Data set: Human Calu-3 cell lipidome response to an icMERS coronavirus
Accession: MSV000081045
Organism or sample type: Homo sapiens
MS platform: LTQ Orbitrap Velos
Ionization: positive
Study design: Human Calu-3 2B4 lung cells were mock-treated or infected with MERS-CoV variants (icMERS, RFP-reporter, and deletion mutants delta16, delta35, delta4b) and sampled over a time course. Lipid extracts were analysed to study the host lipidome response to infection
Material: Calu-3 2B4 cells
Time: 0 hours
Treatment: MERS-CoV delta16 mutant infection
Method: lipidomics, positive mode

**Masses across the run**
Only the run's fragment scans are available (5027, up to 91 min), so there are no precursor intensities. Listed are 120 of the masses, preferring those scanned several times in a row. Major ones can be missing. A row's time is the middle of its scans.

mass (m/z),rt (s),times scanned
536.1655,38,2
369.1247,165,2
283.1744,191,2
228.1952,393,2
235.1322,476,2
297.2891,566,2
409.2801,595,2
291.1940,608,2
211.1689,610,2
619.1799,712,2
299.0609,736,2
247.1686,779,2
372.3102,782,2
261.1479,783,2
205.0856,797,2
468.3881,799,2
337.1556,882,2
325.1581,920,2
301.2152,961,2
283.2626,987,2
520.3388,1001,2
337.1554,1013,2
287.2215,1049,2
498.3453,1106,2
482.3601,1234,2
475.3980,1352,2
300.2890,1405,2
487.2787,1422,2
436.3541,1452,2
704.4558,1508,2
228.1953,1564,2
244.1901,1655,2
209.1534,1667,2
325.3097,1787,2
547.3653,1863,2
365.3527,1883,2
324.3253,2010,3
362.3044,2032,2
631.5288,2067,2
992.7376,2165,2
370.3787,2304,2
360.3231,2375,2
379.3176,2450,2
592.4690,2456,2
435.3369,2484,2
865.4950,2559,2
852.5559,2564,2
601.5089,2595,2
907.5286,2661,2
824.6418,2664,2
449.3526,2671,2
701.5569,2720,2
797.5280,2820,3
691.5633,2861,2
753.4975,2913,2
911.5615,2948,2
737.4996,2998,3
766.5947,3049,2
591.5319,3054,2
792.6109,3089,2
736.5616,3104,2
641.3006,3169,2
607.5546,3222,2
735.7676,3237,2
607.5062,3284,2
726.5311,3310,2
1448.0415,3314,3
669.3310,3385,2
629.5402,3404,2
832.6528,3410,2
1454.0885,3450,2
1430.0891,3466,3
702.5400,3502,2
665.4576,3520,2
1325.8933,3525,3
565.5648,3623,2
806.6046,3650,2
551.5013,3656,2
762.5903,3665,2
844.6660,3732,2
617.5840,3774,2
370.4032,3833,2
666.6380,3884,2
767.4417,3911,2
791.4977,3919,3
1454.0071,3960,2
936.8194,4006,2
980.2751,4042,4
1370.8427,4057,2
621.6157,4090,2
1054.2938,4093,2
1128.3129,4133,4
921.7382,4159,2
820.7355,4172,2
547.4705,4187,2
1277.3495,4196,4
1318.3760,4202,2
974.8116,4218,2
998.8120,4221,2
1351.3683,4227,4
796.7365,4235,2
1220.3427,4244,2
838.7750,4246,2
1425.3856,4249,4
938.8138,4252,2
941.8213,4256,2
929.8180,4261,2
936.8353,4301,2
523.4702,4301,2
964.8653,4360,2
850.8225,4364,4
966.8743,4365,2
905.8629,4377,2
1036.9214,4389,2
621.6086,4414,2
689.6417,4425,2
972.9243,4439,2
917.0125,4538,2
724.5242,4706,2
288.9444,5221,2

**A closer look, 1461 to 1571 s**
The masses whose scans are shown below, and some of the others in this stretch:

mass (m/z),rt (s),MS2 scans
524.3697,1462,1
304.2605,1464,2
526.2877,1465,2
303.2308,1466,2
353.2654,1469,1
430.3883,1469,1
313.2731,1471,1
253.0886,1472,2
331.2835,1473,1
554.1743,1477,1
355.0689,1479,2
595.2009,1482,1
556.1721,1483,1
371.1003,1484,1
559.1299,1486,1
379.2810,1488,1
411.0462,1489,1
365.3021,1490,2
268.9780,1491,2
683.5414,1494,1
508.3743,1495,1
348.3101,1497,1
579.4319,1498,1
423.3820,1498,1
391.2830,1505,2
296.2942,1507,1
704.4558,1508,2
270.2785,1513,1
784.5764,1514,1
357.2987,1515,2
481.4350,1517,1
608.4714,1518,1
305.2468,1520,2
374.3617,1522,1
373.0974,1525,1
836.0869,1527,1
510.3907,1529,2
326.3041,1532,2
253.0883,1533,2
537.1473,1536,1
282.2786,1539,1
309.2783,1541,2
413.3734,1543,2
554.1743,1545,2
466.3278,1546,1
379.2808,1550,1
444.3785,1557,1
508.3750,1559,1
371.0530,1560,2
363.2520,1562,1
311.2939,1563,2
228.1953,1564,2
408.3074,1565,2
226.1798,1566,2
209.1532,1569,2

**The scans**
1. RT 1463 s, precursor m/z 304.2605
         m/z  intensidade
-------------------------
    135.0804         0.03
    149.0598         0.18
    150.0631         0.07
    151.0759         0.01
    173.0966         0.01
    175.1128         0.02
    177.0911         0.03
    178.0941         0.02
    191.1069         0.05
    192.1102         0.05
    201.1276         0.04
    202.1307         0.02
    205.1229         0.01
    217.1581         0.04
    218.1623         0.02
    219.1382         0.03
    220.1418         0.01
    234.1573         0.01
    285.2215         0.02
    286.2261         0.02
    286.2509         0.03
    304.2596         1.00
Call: Ion formula C18H35NNaO+; adduct and structure open. Another ion of the same compound would help confirm this.

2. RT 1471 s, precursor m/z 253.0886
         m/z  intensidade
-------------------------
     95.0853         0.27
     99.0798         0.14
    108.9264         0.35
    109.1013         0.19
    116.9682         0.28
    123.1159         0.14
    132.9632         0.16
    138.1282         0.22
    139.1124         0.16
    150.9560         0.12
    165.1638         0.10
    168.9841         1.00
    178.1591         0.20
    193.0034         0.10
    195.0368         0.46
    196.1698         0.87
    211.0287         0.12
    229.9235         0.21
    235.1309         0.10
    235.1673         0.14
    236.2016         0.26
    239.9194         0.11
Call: Fragments with one fitting formula: 139.1124 C9H15O+, 109.1013 C8H13+, 95.0853 C7H11+. Formula: undetermined. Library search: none.

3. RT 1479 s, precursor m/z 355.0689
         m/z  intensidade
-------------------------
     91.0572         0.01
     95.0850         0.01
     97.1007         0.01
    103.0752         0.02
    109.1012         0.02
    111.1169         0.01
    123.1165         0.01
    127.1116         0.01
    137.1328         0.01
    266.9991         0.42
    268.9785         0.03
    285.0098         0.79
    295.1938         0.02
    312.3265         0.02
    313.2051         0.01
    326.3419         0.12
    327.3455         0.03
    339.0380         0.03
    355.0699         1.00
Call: Likely siloxane background ion.

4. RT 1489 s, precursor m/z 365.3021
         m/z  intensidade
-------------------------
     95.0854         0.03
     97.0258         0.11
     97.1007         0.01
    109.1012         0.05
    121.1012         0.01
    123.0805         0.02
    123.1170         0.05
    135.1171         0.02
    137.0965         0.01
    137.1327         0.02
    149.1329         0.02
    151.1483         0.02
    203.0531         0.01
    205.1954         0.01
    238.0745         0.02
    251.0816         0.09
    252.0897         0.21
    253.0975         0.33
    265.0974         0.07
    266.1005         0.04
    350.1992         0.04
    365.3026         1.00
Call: Fragments with one fitting formula: 151.1483 C11H19+, 137.1327 C10H17+, 123.1170 C9H15+, 109.1012 C8H13+, 95.0854 C7H11+. Formula: undetermined. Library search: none.

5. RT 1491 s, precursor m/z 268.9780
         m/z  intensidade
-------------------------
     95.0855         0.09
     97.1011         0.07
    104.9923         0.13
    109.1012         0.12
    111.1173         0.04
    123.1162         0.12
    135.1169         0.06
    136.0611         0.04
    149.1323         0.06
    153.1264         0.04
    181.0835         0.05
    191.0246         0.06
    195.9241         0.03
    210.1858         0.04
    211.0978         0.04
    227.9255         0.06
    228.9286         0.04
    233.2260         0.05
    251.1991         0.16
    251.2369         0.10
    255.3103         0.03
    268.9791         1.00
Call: Formula: undetermined. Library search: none.

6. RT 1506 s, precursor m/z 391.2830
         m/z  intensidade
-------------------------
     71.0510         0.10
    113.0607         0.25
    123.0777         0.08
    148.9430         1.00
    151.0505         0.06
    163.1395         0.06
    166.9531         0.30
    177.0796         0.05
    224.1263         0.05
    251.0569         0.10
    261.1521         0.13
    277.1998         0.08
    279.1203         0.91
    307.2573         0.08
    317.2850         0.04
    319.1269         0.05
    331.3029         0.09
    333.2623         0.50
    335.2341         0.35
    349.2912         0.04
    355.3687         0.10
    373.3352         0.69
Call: Ion formula probably C24H39O4+. Some main peaks are unassigned, so the spectrum may be mixed.

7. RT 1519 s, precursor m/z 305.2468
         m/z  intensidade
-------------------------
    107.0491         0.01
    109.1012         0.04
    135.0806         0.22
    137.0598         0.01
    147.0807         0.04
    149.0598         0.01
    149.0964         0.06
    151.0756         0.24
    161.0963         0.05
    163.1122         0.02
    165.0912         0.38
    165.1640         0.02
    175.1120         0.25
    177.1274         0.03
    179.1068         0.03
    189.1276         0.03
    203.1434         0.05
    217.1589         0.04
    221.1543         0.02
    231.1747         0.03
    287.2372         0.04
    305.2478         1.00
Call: Ion formula C20H33O2+; adduct and structure open.
Peaks:
  305.2478 C20H33O2+ (precursor)
  287.2372 C20H31O+ loss of H2O
  231.1747 C16H23O+ loss of C4H10O
  221.1543 C14H21O2+ loss of C6H12
  217.1589 C15H21O+ loss of C5H12O
  203.1434 C14H19O+ loss of C6H14O
  189.1276 C13H17O+ loss of C7H16O
  179.1068 C11H15O2+ loss of C9H18
  177.1274 C12H17O+ loss of C8H16O
  175.1120 C12H15O+ loss of C8H18O
  165.1640 C12H21+ loss of C8H12O2
  165.0912 C10H13O2+ loss of C10H20
  163.1122 C11H15O+ loss of C9H18O
  161.0963 C11H13O+ loss of C9H20O
  151.0756 C9H11O2+ loss of C11H22
  149.0964 C10H13O+ loss of C10H20O
  147.0807 C10H11O+ loss of C10H22O
  135.0806 C9H11O+ loss of C11H22O
  109.1012 C8H13+ loss of C12H20O2

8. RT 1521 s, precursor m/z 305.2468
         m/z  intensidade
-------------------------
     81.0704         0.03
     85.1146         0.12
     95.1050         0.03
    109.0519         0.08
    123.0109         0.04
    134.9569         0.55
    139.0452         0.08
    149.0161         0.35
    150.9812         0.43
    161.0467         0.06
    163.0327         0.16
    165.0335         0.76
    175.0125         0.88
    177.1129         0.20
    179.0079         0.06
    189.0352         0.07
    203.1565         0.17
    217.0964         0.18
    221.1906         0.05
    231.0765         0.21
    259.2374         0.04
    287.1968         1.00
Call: Ion formula C20H33O2+; adduct and structure open. This scan alone may not settle the call. Some main peaks are unassigned, so the spectrum may be mixed.

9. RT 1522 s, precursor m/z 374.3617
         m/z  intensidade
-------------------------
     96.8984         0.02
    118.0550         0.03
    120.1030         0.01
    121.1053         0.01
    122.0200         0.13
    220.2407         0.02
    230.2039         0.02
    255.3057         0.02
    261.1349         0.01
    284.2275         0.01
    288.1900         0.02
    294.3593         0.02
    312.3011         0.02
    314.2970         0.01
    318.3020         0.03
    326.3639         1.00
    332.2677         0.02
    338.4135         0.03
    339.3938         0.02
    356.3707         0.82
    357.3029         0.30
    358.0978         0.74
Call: Ion formula probably C22H48NO3+.

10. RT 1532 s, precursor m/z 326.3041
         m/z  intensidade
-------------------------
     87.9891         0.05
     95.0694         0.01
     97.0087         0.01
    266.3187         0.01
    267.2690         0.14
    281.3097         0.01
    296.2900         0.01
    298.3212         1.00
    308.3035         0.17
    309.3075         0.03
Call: Ion formula probably C20H40NO2+. Some main peaks are unassigned, so the spectrum may be mixed.

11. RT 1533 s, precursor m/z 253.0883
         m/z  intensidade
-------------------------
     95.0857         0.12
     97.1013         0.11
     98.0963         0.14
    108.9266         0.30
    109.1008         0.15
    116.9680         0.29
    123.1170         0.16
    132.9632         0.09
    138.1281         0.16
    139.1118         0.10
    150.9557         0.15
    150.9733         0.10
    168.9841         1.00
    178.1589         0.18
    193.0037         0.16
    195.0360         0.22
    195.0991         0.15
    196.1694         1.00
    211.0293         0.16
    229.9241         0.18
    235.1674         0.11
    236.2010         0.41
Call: Fragments with one fitting formula: 139.1118 C9H15O+, 123.1170 C9H15+, 109.1008 C8H13+, 97.1013 C7H13+, 95.0857 C7H11+. Formula: undetermined. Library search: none.

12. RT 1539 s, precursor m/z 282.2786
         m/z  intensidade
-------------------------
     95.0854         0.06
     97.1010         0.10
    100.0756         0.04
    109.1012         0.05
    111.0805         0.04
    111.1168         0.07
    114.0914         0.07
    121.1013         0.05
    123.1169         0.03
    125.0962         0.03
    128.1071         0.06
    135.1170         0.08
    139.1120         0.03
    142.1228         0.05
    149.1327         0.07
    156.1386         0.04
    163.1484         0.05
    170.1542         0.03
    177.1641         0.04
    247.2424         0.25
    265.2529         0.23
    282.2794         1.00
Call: [M+H]+ of FA 18:1 amide, C18H35NO; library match, given at the level the spectrum supports. The chain is known only by its carbons and double bonds. (fatty acid amide).
Peaks:
  282.2794 C18H36NO+ (precursor)
  265.2529 C18H33O+ loss of NH3
  247.2424 C18H31+ loss of H2O + NH3
  170.1542 C10H20NO+ loss of C8H16
  156.1386 C9H18NO+ loss of C9H18
  149.1327 C11H17+
  142.1228 C8H16NO+ loss of C10H20
  139.1120 C9H15O+ loss of C9H21N
  135.1170 C10H15+
  128.1071 C7H14NO+ loss of C11H22
  125.0962 C8H13O+ loss of C10H23N
  123.1169 C9H15+ loss of C9H21NO
  121.1013 C9H13+
  114.0914 C6H12NO+ loss of C12H24
  111.1168 C8H15+ loss of C10H21NO
  111.0805 C7H11O+ loss of C11H25N
  109.1012 C8H13+ loss of C10H23NO
  100.0756 C5H10NO+ loss of C13H26
  97.1010 C7H13+ loss of C11H23NO
  95.0854 C7H11+ loss of C11H25NO

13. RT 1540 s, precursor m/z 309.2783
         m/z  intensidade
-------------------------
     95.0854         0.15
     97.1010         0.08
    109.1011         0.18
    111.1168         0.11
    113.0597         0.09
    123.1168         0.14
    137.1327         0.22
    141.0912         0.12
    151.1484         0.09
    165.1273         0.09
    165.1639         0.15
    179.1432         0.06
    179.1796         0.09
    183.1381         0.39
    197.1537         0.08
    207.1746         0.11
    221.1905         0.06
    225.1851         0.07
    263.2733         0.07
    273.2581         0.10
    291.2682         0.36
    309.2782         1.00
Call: Ion formula C20H37O2+; adduct and structure open.
Peaks:
  309.2782 C20H37O2+ (precursor)
  291.2682 C20H35O+ loss of H2O
  273.2581 C20H33+ loss of 2 H2O
  263.2733 C19H35+ loss of CH2O2
  225.1851 C14H25O2+ loss of C6H12
  221.1905 C15H25O+ loss of C5H12O
  207.1746 C14H23O+ loss of C6H14O
  197.1537 C12H21O2+ loss of C8H16
  183.1381 C11H19O2+ loss of C9H18
  179.1796 C13H23+ loss of C7H14O2
  179.1432 C12H19O+ loss of C8H18O
  165.1639 C12H21+ loss of C8H16O2
  165.1273 C11H17O+ loss of C9H20O
  151.1484 C11H19+ loss of C9H18O2
  141.0912 C8H13O2+ loss of C12H24
  137.1327 C10H17+ loss of C10H20O2
  123.1168 C9H15+ loss of C11H22O2
  113.0597 C6H9O2+ loss of C14H28
  111.1168 C8H15+ loss of C12H22O2
  109.1011 C8H13+
  97.1010 C7H13+
  95.0854 C7H11+

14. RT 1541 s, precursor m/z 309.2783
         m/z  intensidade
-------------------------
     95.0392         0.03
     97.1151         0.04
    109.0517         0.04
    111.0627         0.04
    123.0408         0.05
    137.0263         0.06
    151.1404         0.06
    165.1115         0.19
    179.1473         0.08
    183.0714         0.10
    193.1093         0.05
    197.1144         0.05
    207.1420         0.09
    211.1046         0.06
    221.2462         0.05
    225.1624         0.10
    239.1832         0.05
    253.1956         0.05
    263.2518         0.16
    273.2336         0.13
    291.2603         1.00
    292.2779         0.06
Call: Ion formula C20H37O2+; adduct and structure open. This scan alone may not settle the call. Some main peaks are unassigned, so the spectrum may be mixed.

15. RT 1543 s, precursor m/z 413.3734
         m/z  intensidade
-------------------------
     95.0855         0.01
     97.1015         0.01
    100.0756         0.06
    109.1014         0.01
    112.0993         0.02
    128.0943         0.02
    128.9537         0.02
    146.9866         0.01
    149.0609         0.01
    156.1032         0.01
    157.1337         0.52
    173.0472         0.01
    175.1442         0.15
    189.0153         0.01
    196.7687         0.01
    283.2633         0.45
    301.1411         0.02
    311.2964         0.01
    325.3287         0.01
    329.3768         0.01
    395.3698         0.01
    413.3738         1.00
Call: Ion formula probably C24H49N2O3+.
Peaks:
  413.3738 C24H49N2O3+ (precursor)
  283.2633 C18H35O2+ loss of C6H14N2O
  175.1442 C8H19N2O2+
  157.1337 C8H17N2O+
  100.0756 C5H10NO+

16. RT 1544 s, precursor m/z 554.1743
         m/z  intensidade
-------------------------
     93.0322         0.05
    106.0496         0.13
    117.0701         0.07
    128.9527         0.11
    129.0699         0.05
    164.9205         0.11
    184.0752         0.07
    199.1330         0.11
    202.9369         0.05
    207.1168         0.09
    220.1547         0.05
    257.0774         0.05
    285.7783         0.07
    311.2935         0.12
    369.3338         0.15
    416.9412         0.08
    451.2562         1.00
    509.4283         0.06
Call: Fragments with one fitting formula: 129.0699 C10H9+, 117.0701 C9H9+, 106.0496 C3H8NO3+. Formula: undetermined. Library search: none.

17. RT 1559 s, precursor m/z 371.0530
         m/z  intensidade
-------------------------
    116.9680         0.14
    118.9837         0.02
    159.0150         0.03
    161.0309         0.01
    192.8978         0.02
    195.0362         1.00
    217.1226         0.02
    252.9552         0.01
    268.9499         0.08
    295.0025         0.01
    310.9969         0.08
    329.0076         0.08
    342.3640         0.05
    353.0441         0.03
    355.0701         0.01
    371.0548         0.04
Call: Likely metal adduct ion.

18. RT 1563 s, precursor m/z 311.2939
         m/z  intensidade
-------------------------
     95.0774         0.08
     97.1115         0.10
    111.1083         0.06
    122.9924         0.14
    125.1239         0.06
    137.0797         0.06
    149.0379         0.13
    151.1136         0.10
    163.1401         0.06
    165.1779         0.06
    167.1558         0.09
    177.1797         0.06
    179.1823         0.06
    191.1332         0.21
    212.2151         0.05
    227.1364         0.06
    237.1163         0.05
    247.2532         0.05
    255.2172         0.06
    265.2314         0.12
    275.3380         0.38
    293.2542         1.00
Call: Ion formula probably C20H39O2+. Some main peaks are unassigned, so the spectrum may be mixed.

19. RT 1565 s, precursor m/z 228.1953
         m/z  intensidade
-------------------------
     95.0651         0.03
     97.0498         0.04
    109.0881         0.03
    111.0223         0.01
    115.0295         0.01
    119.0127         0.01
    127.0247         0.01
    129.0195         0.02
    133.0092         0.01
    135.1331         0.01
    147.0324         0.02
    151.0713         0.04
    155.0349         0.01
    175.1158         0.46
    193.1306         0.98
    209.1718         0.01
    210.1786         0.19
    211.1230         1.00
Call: Ion formula C13H26NO2+; adduct and structure open. This scan alone may not settle the call. Some main peaks are unassigned, so the spectrum may be mixed.

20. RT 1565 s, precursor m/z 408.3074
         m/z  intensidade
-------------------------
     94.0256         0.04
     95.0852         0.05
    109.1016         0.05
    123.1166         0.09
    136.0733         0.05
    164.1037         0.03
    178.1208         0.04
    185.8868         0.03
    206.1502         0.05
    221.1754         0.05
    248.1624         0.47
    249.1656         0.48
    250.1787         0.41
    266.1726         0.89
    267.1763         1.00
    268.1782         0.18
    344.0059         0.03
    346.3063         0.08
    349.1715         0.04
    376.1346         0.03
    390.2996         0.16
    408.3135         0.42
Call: Losses from the precursor: H2O to 390.2996. Fragments with one fitting formula: 123.1166 C9H15+. Formula: undetermined. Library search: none.

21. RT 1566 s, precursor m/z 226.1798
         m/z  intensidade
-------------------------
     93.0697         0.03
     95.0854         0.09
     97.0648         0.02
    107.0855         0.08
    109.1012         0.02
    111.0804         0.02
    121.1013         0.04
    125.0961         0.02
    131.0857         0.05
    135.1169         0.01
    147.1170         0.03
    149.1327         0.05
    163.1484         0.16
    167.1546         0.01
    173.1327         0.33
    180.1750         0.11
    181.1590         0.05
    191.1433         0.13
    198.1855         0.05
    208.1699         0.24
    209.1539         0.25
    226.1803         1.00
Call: Ion formula C13H24NO2+; adduct and structure open.
Peaks:
  226.1803 C13H24NO2+ (precursor)
  209.1539 C13H21O2+ loss of NH3
  208.1699 C13H22NO+ loss of H2O
  198.1855 C12H24NO+ loss of CO
  191.1433 C13H19O+ loss of H2O + NH3
  181.1590 C12H21O+ loss of CH3NO
  180.1750 C12H22N+ loss of CH2O2
  173.1327 C13H17+ loss of 2 H2O + NH3
  163.1484 C12H19+ loss of CH5NO2
  149.1327 C11H17+ loss of C2H7NO2
  147.1170 C11H15+
  135.1169 C10H15+ loss of C3H9NO2
  131.0857 C10H11+
  125.0961 C8H13O+ loss of C5H11NO
  121.1013 C9H13+ loss of C4H11NO2
  111.0804 C7H11O+ loss of C6H13NO
  109.1012 C8H13+ loss of C5H11NO2
  107.0855 C8H11+ loss of C5H13NO2
  97.0648 C6H9O+ loss of C7H15NO
  95.0854 C7H11+ loss of C6H13NO2
  93.0697 C7H9+ loss of C6H15NO2

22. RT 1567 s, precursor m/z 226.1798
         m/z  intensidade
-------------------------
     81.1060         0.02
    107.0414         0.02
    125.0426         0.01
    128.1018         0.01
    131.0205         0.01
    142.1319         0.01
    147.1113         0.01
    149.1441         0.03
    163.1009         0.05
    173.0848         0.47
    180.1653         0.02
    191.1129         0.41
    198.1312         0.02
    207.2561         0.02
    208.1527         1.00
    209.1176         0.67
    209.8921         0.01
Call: Ion formula C13H24NO2+; adduct and structure open. This scan alone may not settle the call. Some main peaks are unassigned, so the spectrum may be mixed.

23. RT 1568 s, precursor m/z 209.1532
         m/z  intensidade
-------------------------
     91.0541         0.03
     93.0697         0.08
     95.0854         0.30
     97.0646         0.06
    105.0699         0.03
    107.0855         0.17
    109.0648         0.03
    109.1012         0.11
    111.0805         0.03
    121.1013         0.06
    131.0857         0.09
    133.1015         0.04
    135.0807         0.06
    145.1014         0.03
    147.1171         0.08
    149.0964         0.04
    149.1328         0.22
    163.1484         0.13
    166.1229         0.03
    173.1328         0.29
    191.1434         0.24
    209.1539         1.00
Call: Ion formula C13H21O2+; adduct and structure open.
Peaks:
  209.1539 C13H21O2+ (precursor)
  191.1434 C13H19O+ loss of H2O
  173.1328 C13H17+ loss of 2 H2O
  163.1484 C12H19+ loss of CH2O2
  149.1328 C11H17+ loss of C2H4O2
  149.0964 C10H13O+ loss of C3H8O
  147.1171 C11H15+ loss of C2H6O2
  145.1014 C11H13+
  135.0807 C9H11O+ loss of C4H10O
  133.1015 C10H13+ loss of C3H8O2
  131.0857 C10H11+
  121.1013 C9H13+ loss of C4H8O2
  111.0805 C7H11O+ loss of C6H10O
  109.1012 C8H13+ loss of C5H8O2
  109.0648 C7H9O+ loss of C6H12O
  107.0855 C8H11+ loss of C5H10O2
  105.0699 C8H9+ loss of C5H12O2
  97.0646 C6H9O+ loss of C7H12O
  95.0854 C7H11+ loss of C6H10O2
  93.0697 C7H9+ loss of C6H12O2
  91.0541 C7H7+ loss of C6H14O2

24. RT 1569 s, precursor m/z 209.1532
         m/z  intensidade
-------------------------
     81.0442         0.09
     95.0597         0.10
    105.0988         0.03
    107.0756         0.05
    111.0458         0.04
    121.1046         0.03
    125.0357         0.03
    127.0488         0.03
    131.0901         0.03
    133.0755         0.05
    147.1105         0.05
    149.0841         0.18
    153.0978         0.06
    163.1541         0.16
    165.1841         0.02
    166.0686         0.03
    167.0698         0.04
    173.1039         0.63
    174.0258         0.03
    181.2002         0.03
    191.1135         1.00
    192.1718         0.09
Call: Ion formula C13H21O2+; adduct and structure open. This scan alone may not settle the call. Some main peaks are unassigned, so the spectrum may be mixed.

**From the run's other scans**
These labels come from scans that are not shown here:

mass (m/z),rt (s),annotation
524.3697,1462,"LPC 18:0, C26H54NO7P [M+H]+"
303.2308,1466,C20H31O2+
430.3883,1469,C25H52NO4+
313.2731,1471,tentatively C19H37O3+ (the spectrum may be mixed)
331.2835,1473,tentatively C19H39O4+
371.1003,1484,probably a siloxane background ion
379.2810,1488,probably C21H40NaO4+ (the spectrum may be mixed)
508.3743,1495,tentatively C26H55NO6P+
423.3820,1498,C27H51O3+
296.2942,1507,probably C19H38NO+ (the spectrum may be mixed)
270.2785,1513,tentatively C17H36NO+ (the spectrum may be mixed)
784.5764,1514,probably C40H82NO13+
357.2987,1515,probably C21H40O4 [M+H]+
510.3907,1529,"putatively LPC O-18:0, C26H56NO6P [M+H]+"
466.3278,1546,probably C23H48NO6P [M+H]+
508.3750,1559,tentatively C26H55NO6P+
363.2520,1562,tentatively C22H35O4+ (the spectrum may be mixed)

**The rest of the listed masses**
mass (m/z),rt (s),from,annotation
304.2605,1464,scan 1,probably C18H35NNaO+
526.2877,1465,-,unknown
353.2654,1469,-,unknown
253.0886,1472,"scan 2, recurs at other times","unknown (perhaps background, or a peak's tail)"
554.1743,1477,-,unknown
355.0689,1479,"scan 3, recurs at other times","probably a siloxane background ion (perhaps background, or a peak's tail)"
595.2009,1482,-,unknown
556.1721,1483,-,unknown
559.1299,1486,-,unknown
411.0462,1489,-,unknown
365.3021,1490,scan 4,unknown
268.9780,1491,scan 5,unknown
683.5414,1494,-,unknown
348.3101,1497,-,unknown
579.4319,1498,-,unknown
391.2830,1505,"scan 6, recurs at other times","tentatively C24H39O4+ (the spectrum may be mixed) (perhaps background, or a peak's tail)"
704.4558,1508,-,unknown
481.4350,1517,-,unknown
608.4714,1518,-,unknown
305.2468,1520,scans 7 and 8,C20H33O2+
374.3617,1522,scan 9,tentatively C22H48NO3+
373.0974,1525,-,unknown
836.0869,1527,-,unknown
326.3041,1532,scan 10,tentatively C20H40NO2+ (the spectrum may be mixed)
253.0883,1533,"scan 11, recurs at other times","unknown (perhaps background, or a peak's tail)"
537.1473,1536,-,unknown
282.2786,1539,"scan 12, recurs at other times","putatively FA 18:1 amide, C18H35NO [M+H]+, usually a lab contaminant (perhaps background, or a peak's tail)"
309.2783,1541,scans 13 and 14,C20H37O2+
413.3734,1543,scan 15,tentatively C24H49N2O3+
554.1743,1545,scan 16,unknown
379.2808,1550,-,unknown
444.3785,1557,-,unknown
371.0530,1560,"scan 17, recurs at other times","probably a metal adduct ion (perhaps background, or a peak's tail)"
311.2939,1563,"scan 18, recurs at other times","tentatively C20H39O2+ (the spectrum may be mixed) (perhaps background, or a peak's tail)"
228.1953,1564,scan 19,probably C13H26NO2+ (the spectrum may be mixed)
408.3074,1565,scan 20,unknown
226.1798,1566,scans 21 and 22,C13H24NO2+
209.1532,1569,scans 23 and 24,C13H21O2+